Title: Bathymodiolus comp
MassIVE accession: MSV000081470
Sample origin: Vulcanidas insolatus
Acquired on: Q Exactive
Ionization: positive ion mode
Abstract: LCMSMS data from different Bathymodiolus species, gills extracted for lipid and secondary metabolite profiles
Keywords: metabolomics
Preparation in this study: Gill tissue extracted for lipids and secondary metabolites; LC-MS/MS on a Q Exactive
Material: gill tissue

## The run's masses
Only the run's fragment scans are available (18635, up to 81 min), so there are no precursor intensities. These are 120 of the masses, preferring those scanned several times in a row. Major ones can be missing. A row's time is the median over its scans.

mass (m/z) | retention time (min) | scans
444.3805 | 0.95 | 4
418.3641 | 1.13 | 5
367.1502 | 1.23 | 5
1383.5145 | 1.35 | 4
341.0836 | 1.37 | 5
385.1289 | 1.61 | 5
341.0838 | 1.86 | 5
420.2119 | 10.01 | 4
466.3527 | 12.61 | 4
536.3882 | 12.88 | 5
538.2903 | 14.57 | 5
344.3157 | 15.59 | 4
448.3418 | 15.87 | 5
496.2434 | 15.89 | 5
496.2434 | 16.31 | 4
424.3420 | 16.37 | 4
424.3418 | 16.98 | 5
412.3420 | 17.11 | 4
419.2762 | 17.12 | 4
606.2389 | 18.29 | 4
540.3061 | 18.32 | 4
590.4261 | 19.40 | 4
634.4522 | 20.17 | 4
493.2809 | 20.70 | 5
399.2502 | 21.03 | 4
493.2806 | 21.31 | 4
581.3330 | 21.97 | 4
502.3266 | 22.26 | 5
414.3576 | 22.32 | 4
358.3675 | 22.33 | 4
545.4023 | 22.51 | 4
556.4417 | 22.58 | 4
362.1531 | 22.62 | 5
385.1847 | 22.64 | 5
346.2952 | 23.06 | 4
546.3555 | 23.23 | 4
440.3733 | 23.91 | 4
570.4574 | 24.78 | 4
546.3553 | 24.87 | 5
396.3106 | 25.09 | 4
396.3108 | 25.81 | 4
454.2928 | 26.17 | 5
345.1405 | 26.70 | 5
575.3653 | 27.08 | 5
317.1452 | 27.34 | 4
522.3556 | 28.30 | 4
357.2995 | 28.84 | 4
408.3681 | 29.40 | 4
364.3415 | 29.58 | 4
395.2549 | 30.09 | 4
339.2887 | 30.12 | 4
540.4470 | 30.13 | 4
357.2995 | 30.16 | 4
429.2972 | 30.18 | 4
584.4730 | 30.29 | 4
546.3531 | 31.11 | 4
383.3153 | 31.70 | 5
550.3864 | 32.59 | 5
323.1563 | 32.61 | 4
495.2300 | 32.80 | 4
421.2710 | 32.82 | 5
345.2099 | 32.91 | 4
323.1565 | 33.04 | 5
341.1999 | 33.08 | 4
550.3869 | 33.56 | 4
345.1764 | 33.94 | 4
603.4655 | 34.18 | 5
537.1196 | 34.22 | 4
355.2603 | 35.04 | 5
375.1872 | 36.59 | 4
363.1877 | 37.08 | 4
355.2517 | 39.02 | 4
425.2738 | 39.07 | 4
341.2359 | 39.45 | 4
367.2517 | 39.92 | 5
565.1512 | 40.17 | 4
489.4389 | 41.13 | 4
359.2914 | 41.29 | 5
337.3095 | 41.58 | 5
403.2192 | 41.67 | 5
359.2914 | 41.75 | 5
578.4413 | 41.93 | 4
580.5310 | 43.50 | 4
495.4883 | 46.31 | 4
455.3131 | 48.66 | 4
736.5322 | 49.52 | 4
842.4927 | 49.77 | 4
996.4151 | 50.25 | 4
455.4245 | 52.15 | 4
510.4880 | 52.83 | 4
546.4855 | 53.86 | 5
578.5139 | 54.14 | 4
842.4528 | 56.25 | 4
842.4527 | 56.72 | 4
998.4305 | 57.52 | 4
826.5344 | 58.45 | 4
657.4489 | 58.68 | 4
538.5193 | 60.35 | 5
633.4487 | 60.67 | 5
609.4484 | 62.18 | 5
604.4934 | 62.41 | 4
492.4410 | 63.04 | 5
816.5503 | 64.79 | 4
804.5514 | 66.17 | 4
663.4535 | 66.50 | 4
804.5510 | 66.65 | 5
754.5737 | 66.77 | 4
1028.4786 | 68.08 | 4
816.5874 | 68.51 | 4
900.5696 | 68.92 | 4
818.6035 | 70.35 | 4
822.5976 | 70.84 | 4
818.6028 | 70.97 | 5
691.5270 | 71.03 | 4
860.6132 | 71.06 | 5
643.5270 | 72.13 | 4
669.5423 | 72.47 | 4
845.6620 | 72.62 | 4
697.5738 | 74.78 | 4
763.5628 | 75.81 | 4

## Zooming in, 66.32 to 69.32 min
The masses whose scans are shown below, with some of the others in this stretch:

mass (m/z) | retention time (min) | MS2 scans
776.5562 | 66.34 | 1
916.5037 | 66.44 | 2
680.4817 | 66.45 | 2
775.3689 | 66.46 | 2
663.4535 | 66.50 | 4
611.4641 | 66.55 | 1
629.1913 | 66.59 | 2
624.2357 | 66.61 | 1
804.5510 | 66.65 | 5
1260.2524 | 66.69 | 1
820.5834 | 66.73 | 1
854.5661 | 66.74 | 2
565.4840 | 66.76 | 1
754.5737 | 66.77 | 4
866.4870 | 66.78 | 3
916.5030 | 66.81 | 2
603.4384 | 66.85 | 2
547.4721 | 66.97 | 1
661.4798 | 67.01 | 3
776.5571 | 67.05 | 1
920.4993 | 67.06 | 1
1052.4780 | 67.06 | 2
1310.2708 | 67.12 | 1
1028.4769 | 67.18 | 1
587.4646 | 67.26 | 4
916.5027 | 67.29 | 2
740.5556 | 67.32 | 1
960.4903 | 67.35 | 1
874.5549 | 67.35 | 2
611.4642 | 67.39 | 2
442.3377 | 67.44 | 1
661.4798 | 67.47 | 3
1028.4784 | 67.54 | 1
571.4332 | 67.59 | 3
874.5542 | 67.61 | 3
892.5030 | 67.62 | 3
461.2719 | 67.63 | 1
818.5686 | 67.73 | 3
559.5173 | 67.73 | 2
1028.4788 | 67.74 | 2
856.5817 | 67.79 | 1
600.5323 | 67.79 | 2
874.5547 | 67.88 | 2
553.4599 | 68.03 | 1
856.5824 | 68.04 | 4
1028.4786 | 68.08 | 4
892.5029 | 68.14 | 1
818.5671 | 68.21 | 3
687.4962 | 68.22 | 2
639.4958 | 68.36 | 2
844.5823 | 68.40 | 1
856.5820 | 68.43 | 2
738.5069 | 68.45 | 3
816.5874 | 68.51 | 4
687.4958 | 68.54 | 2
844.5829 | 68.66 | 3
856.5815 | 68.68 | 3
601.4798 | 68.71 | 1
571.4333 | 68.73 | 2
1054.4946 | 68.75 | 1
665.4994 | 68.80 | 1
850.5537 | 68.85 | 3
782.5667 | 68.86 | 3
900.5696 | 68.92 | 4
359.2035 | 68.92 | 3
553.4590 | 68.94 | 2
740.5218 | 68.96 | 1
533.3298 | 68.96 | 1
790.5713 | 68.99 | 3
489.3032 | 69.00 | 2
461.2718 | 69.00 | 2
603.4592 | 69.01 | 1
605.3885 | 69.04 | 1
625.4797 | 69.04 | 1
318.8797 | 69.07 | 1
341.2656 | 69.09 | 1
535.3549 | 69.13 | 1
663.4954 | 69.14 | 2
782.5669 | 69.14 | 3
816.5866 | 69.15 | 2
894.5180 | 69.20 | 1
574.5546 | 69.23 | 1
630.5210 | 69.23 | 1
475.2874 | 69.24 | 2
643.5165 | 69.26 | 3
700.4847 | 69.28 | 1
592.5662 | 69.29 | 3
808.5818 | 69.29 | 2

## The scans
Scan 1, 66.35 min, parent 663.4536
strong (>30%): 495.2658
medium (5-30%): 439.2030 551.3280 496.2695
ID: Likely Tris(2,4-di-tert-butylphenyl)phosphate, CC(C)(C)c1ccc(OP(=O)(Oc2ccc(C(C)(C)C)cc2C(C)(C)C)Oc2ccc(C(C)(C)C)cc2C(C)(C)C)c(C(C)(C)C)c1 (C42H63O4P, [M+H]+).

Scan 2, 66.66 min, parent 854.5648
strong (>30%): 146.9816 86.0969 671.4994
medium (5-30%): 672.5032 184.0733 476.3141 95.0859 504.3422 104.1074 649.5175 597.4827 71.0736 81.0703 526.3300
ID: Ion C48H82NNaO8P+, likely [M+Na]+ of C48H82NO8P; structure open. Class: Glycerophospholipids.
Fragment ions: m/z 146.9816 C2H5NaO4P+; m/z 104.1074 C5H14NO+; m/z 95.0859 C7H11+; m/z 86.0969 C5H12N+; m/z 81.0703 C6H9+

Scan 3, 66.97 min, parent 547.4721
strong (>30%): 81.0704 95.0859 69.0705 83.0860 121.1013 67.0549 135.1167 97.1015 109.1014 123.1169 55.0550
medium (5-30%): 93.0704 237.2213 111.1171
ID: Fragments with one fitting formula: 135.1167 C10H15+, 123.1169 C9H15+, 121.1013 C9H13+, 111.1171 C8H15+, 109.1014 C8H13+, 97.1015 C7H13+, 95.0859 C7H11+, 93.0704 C7H9+, 83.0860 C6H11+, 81.0704 C6H9+, 69.0705 C5H9+, 67.0549 C5H7+.

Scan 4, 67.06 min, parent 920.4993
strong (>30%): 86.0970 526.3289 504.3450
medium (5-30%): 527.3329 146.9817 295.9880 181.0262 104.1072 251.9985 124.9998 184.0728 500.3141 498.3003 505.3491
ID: Fragments with one fitting formula: 104.1072 C5H14NO+, 86.0970 C5H12N+.

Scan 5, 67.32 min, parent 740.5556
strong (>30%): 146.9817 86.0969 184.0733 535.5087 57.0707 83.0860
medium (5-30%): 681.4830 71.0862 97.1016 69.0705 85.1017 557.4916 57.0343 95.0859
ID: Probably PC O-32:1, C40H80NO7P, as [M+Na]+.
Fragment ions: m/z 681.4830 C37H71NaO7P+ loss of C3H9N; m/z 557.4916 C35H66NaO3+ loss of C5H14NO4P; m/z 146.9817 C2H5NaO4P+; m/z 97.1016 C7H13+; m/z 95.0859 C7H11+; m/z 86.0969 C5H12N+; m/z 85.1017 C6H13+; m/z 83.0860 C6H11+; m/z 71.0862 C5H11+; m/z 69.0705 C5H9+; m/z 57.0707 C4H9+; m/z 57.0343 C3H5O+

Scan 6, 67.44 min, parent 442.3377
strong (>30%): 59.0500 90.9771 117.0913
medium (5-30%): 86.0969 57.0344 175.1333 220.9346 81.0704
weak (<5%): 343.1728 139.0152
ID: Likely PPG (7), CC(O)COC(C)COC(C)COC(C)COC(C)COC(C)COC(C)CO or a close isomer (C21H44O8, [M+NH4]+). Class: Organooxygen compounds.
Fragment ions: m/z 175.1333 C9H19O3+; m/z 117.0913 C6H13O2+; m/z 81.0704 C6H9+; m/z 59.0500 C3H7O+; m/z 57.0344 C3H5O+
Ranked candidates for C21H44O8 [M+NH4]+: PPG (7), CC(O)COC(C)COC(C)COC(C)COC(C)COC(C)COC(C)CO 0.33; CC(O)COCC(C)OCC(C)OCC(C)OCC(C)OCC(C)OCC(C)O 0.06; other 0.61

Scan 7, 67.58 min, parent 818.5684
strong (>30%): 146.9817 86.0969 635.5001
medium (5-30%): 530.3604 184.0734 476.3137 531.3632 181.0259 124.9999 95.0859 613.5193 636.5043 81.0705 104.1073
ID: Ion C45H82NNaO8P+, likely [M+Na]+ of C45H82NO8P; structure open. Class: Glycerophospholipids. This scan alone may not settle the call.
Fragment ions: m/z 531.3632 C32H52O4P+; m/z 530.3604 C26H54NNaO6P+; m/z 146.9817 C2H5NaO4P+; m/z 104.1073 C5H14NO+; m/z 95.0859 C7H11+; m/z 86.0969 C5H12N+; m/z 81.0705 C6H9+

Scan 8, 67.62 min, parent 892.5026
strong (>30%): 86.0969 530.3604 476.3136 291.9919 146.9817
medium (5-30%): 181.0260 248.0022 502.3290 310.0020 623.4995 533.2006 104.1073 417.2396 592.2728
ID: Fragments with one fitting formula: 104.1073 C5H14NO+, 86.0969 C5H12N+.

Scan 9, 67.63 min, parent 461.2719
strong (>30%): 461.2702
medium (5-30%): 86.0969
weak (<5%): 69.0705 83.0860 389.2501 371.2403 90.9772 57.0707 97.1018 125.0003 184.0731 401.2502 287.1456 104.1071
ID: Fragments with one fitting formula: 104.1071 C5H14NO+, 97.1018 C7H13+, 86.0969 C5H12N+, 83.0860 C6H11+, 69.0705 C5H9+.

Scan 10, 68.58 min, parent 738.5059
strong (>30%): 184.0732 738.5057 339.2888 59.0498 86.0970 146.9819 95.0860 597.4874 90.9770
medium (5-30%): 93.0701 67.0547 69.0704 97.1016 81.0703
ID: Tentative composition C41H73NO8P+. Class: Glycerophospholipids.
Fragment ions: m/z 738.5057 precursor; m/z 184.0732 C5H15NO4P+; m/z 97.1016 C7H13+; m/z 95.0860 C7H11+; m/z 93.0701 C7H9+; m/z 86.0970 C5H12N+; m/z 81.0703 C6H9+; m/z 69.0704 C5H9+; m/z 67.0547 C5H7+; m/z 59.0498 C3H7O+

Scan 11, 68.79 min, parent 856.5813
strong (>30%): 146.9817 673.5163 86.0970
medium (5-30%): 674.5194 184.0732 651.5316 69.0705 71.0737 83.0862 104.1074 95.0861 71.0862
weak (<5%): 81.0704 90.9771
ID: Probably PC 40:6, C48H84NO8P, as [M+Na]+.
Fragment ions: m/z 673.5163 C36H75NaO7P+ loss of C12H9NO; m/z 146.9817 C2H5NaO4P+; m/z 104.1074 C5H14NO+; m/z 95.0861 C7H11+; m/z 86.0970 C5H12N+; m/z 83.0862 C6H11+; m/z 81.0704 C6H9+; m/z 71.0862 C5H11+; m/z 69.0705 C5H9+

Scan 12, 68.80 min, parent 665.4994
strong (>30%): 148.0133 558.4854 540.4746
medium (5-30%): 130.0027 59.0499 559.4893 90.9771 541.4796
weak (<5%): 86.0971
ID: The ion is C36H71N2NaO5P+. This ion alone may not settle the call.

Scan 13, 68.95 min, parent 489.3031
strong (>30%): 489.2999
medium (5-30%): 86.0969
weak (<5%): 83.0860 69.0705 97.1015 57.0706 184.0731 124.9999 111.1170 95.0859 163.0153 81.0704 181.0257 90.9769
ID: Fragments with one fitting formula: 111.1170 C8H15+, 97.1015 C7H13+, 95.0859 C7H11+, 86.0969 C5H12N+, 83.0860 C6H11+, 81.0704 C6H9+, 69.0705 C5H9+.

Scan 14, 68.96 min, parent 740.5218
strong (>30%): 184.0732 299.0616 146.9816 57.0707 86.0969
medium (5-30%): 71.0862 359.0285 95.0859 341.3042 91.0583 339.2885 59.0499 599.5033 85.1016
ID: Tentative composition C41H75NO8P+. Class: Glycerophospholipids.
Fragment ions: m/z 184.0732 C5H15NO4P+; m/z 95.0859 C7H11+; m/z 86.0969 C5H12N+; m/z 85.1016 C6H13+; m/z 71.0862 C5H11+; m/z 59.0499 C3H7O+; m/z 57.0707 C4H9+

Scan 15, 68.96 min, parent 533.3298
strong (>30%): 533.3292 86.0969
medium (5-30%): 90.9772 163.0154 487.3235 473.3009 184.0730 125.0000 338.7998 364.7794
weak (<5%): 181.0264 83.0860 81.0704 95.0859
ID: Fragments with one fitting formula: 95.0859 C7H11+, 86.0969 C5H12N+, 83.0860 C6H11+, 81.0704 C6H9+.

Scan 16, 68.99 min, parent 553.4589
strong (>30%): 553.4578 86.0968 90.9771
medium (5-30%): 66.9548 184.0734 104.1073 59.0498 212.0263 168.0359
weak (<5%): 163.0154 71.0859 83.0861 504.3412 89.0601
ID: Fragments with one fitting formula: 104.1073 C5H14NO+, 89.0601 C4H9O2+, 86.0968 C5H12N+, 83.0861 C6H11+, 71.0859 C5H11+, 59.0498 C3H7O+.

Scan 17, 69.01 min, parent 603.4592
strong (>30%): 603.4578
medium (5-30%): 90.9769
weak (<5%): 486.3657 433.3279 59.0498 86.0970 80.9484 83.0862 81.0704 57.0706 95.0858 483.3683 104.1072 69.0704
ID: Fragments with one fitting formula: 104.1072 C5H14NO+, 95.0858 C7H11+, 86.0970 C5H12N+, 83.0862 C6H11+, 81.0704 C6H9+, 69.0704 C5H9+, 59.0498 C3H7O+, 57.0706 C4H9+.

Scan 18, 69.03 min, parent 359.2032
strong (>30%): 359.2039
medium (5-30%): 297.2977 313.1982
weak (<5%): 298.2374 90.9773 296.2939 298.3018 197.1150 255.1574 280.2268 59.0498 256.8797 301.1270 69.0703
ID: Neutral losses: CH2O2 to 313.1982. Fragments with one fitting formula: 69.0703 C5H9+, 59.0498 C3H7O+.

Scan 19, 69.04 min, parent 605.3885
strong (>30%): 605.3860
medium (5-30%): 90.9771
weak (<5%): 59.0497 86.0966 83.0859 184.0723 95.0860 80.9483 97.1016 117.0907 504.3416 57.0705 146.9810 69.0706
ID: Fragments with one fitting formula: 97.1016 C7H13+, 95.0860 C7H11+, 86.0966 C5H12N+, 83.0859 C6H11+, 69.0706 C5H9+, 59.0497 C3H7O+, 57.0705 C4H9+.

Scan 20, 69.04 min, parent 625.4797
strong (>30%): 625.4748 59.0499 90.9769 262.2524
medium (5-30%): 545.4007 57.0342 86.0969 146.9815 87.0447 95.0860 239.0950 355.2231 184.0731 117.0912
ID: Fragments with one fitting formula: 117.0912 C6H13O2+, 95.0860 C7H11+, 87.0447 C4H7O2+, 86.0969 C5H12N+, 57.0342 C3H5O+.

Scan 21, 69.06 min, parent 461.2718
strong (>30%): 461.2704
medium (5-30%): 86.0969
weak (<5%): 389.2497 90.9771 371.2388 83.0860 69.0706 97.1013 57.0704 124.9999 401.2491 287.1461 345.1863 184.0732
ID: Fragments with one fitting formula: 97.1013 C7H13+, 86.0969 C5H12N+, 83.0860 C6H11+, 69.0706 C5H9+, 57.0704 C4H9+.

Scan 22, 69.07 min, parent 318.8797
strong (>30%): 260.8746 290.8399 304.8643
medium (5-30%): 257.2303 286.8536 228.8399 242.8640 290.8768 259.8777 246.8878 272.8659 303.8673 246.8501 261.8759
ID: Reads as inorganic or metal-containing ion.

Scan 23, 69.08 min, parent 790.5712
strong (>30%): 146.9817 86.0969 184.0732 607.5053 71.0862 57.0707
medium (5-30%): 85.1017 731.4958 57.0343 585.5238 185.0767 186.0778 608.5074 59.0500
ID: A weak lead: PC O-36:4, C44H82NO7P, [M+Na]+.
Fragment ions: m/z 585.5238 C37H70NaO3+; m/z 146.9817 C2H5NaO4P+; m/z 86.0969 C5H12N+; m/z 85.1017 C6H13+; m/z 71.0862 C5H11+; m/z 59.0500 C3H7O+; m/z 57.0707 C4H9+; m/z 57.0343 C3H5O+

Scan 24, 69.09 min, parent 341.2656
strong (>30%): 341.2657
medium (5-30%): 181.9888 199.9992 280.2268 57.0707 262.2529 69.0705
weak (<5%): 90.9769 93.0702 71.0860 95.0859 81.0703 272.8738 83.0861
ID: Fragments with one fitting formula: 95.0859 C7H11+, 93.0702 C7H9+, 83.0861 C6H11+, 81.0703 C6H9+, 71.0860 C5H11+, 69.0705 C5H9+.

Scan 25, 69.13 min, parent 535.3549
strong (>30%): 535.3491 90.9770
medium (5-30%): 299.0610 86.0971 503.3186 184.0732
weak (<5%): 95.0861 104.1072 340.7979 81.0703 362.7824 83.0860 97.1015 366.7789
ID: Fragments with one fitting formula: 104.1072 C5H14NO+, 97.1015 C7H13+, 95.0861 C7H11+, 86.0971 C5H12N+, 83.0860 C6H11+, 81.0703 C6H9+.

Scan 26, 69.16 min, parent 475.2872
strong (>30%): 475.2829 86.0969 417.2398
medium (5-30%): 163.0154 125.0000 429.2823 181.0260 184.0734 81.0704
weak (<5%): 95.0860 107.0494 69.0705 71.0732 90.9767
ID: Fragments with one fitting formula: 107.0494 C7H7O+, 95.0860 C7H11+, 86.0969 C5H12N+, 81.0704 C6H9+, 69.0705 C5H9+.

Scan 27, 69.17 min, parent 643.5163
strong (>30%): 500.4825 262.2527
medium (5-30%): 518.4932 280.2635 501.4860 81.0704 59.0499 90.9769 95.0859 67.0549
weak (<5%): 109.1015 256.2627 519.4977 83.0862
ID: [M+H]+ of C36H71N2O5P; a weak lead is CCCCCCCCCC=CCCC=CC(O)C(COP(=O)(O)CCN)NC(=O)CCCCCCCCCCCCCCC or something close to it. Class: Sphingolipids.
Fragment ions: m/z 518.4932 C34H64NO2+ loss of C2H8NO3P; m/z 500.4825 C34H62NO+; m/z 280.2635 C18H34NO+; m/z 109.1015 C8H13+; m/z 95.0859 C7H11+; m/z 83.0862 C6H11+; m/z 81.0704 C6H9+; m/z 67.0549 C5H7+; m/z 59.0499 C3H7O+
Ranked candidates for C36H71N2O5P [M+H]+: CCCCCCCCCC=CCCC=CC(O)C(COP(=O)(O)CCN)NC(=O)CCCCCCCCCCCCCCC 0.28; other 0.72

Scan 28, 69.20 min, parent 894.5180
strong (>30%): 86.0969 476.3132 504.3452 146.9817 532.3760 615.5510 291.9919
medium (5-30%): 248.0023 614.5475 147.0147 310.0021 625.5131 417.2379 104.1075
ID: Fragments with one fitting formula: 104.1075 C5H14NO+, 86.0969 C5H12N+.

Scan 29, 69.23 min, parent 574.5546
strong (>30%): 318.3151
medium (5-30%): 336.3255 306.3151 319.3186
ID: The ion is C38H72NO2+.

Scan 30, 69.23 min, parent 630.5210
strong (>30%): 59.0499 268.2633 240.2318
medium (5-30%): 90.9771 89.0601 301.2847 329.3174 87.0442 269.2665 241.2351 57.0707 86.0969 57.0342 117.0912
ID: Fragments with one fitting formula: 117.0912 C6H13O2+, 89.0601 C4H9O2+, 87.0442 C4H7O2+, 86.0969 C5H12N+, 57.0342 C3H5O+.

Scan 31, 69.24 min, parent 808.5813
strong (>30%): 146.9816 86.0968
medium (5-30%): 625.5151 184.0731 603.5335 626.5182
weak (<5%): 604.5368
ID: Ion C44H84NNaO8P+, likely [M+Na]+ of C44H84NO8P; structure open. Class: Glycerophospholipids.
Fragment ions: m/z 603.5335 C37H72NaO4+; m/z 146.9816 C2H5NaO4P+; m/z 86.0968 C5H12N+

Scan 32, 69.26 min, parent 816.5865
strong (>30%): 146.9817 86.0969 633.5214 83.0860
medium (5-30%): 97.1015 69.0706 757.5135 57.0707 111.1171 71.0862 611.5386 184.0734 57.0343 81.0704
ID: Fragments with one fitting formula: 111.1171 C8H15+, 97.1015 C7H13+, 86.0969 C5H12N+, 83.0860 C6H11+, 81.0704 C6H9+, 71.0862 C5H11+, 69.0706 C5H9+.

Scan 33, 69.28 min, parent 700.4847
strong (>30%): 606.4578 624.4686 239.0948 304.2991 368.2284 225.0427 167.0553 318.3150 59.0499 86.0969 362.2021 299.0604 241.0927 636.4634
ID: Fragments with one fitting formula: 86.0969 C5H12N+.

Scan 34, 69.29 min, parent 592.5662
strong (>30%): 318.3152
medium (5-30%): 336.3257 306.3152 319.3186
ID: The ion is C38H74NO3+.

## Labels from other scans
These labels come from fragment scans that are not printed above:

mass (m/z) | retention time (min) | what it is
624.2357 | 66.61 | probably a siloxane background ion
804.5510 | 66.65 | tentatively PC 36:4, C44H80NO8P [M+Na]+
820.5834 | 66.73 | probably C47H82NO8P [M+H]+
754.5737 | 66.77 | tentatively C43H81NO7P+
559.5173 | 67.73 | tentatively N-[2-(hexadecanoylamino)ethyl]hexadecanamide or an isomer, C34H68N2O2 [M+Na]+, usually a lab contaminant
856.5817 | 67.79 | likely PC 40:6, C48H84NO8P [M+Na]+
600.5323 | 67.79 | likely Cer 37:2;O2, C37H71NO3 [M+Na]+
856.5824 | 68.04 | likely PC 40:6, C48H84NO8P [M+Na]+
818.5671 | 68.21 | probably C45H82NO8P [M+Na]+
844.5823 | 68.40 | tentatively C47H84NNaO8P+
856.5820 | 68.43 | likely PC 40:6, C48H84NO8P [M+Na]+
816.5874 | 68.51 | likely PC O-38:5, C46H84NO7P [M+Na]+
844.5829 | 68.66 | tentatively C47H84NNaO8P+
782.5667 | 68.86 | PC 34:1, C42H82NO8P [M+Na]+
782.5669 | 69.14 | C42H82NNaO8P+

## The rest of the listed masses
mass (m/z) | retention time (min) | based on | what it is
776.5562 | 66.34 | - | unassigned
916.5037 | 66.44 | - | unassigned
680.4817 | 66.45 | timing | probably [M+NH4]+ of the molecule that gives 663.4535 (likely Tris(2,4-di-tert-butylphenyl)phosphate), usually a lab contaminant
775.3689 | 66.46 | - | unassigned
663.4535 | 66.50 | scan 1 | likely Tris(2,4-di-tert-butylphenyl)phosphate, C42H63O4P [M+H]+, usually a lab contaminant
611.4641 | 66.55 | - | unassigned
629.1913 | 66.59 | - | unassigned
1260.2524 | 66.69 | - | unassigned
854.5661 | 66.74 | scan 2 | probably C48H82NO8P [M+Na]+
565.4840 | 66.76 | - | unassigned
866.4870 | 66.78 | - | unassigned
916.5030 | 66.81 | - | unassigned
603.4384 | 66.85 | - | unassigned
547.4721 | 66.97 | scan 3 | unassigned
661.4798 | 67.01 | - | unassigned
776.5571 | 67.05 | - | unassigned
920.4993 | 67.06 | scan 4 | unassigned
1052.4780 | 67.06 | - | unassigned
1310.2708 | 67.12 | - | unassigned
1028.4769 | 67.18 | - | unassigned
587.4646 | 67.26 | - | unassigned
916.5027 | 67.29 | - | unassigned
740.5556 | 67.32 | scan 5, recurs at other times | likely PC O-32:1, C40H80NO7P [M+Na]+ (perhaps background, or a peak's tail)
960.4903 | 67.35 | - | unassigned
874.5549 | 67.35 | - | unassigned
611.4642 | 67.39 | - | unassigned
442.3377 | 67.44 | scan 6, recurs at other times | likely PPG (7) or an isomer, C21H44O8 [M+NH4]+, usually a lab contaminant (perhaps background, or a peak's tail)
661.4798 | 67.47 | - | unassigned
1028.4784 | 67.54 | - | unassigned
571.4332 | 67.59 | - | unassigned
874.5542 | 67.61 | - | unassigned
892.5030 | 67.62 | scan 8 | unassigned
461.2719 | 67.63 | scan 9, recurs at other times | unassigned (perhaps background, or a peak's tail)
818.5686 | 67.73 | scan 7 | probably C45H82NO8P [M+Na]+
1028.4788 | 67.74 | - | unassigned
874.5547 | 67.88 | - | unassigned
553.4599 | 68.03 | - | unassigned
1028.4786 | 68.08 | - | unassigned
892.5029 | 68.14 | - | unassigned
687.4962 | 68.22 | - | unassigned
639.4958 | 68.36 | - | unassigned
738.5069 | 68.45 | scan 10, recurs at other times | tentatively C41H73NO8P+ (perhaps background, or a peak's tail)
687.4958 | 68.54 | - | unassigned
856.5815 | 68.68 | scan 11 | likely PC 40:6, C48H84NO8P [M+Na]+
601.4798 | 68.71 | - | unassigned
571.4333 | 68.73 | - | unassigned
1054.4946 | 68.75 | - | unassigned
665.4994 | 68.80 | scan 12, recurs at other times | probably C36H71N2NaO5P+ (perhaps background, or a peak's tail)
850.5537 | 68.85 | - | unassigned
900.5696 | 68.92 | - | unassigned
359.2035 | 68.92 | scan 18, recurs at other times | unassigned (perhaps background, or a peak's tail)
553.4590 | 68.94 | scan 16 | unassigned
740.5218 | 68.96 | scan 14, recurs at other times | tentatively C41H75NO8P+ (perhaps background, or a peak's tail)
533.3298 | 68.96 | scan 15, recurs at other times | unassigned (perhaps background, or a peak's tail)
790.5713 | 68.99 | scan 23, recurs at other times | tentatively PC O-36:4, C44H82NO7P [M+Na]+ (perhaps background, or a peak's tail)
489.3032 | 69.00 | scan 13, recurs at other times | unassigned (perhaps background, or a peak's tail)
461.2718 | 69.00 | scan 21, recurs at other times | unassigned (perhaps background, or a peak's tail)
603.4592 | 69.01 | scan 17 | unassigned
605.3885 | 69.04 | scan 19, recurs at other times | unassigned (perhaps background, or a peak's tail)
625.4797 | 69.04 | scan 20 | unassigned
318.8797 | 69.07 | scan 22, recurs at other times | probably an inorganic or metal-containing ion (perhaps background, or a peak's tail)
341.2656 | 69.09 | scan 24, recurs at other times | unassigned (perhaps background, or a peak's tail)
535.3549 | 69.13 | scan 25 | unassigned
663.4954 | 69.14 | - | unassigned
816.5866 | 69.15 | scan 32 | unassigned
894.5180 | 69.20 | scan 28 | unassigned
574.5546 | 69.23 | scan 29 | probably C38H72NO2+
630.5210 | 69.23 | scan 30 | unassigned
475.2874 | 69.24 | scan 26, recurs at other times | unassigned (perhaps background, or a peak's tail)
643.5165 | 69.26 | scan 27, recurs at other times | tentatively CCCCCCCCCC=CCCC=CC(O)C(COP(=O)(O)CCN)NC(=O)CCCCCCCCCCCCCCC or an isomer, C36H71N2O5P [M+H]+ (perhaps background, or a peak's tail)
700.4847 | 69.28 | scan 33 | unassigned
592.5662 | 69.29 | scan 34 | probably C38H74NO3+
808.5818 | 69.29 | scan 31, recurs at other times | probably C44H84NO8P [M+Na]+ (perhaps background, or a peak's tail)

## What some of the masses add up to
- At 66.50 min, 2 masses probably come from one molecule, likely Tris(2,4-di-tert-butylphenyl)phosphate (C42H63O4P), usually a lab contaminant: 663.4535 [M+H]+ and 680.4817 [M+NH4]+.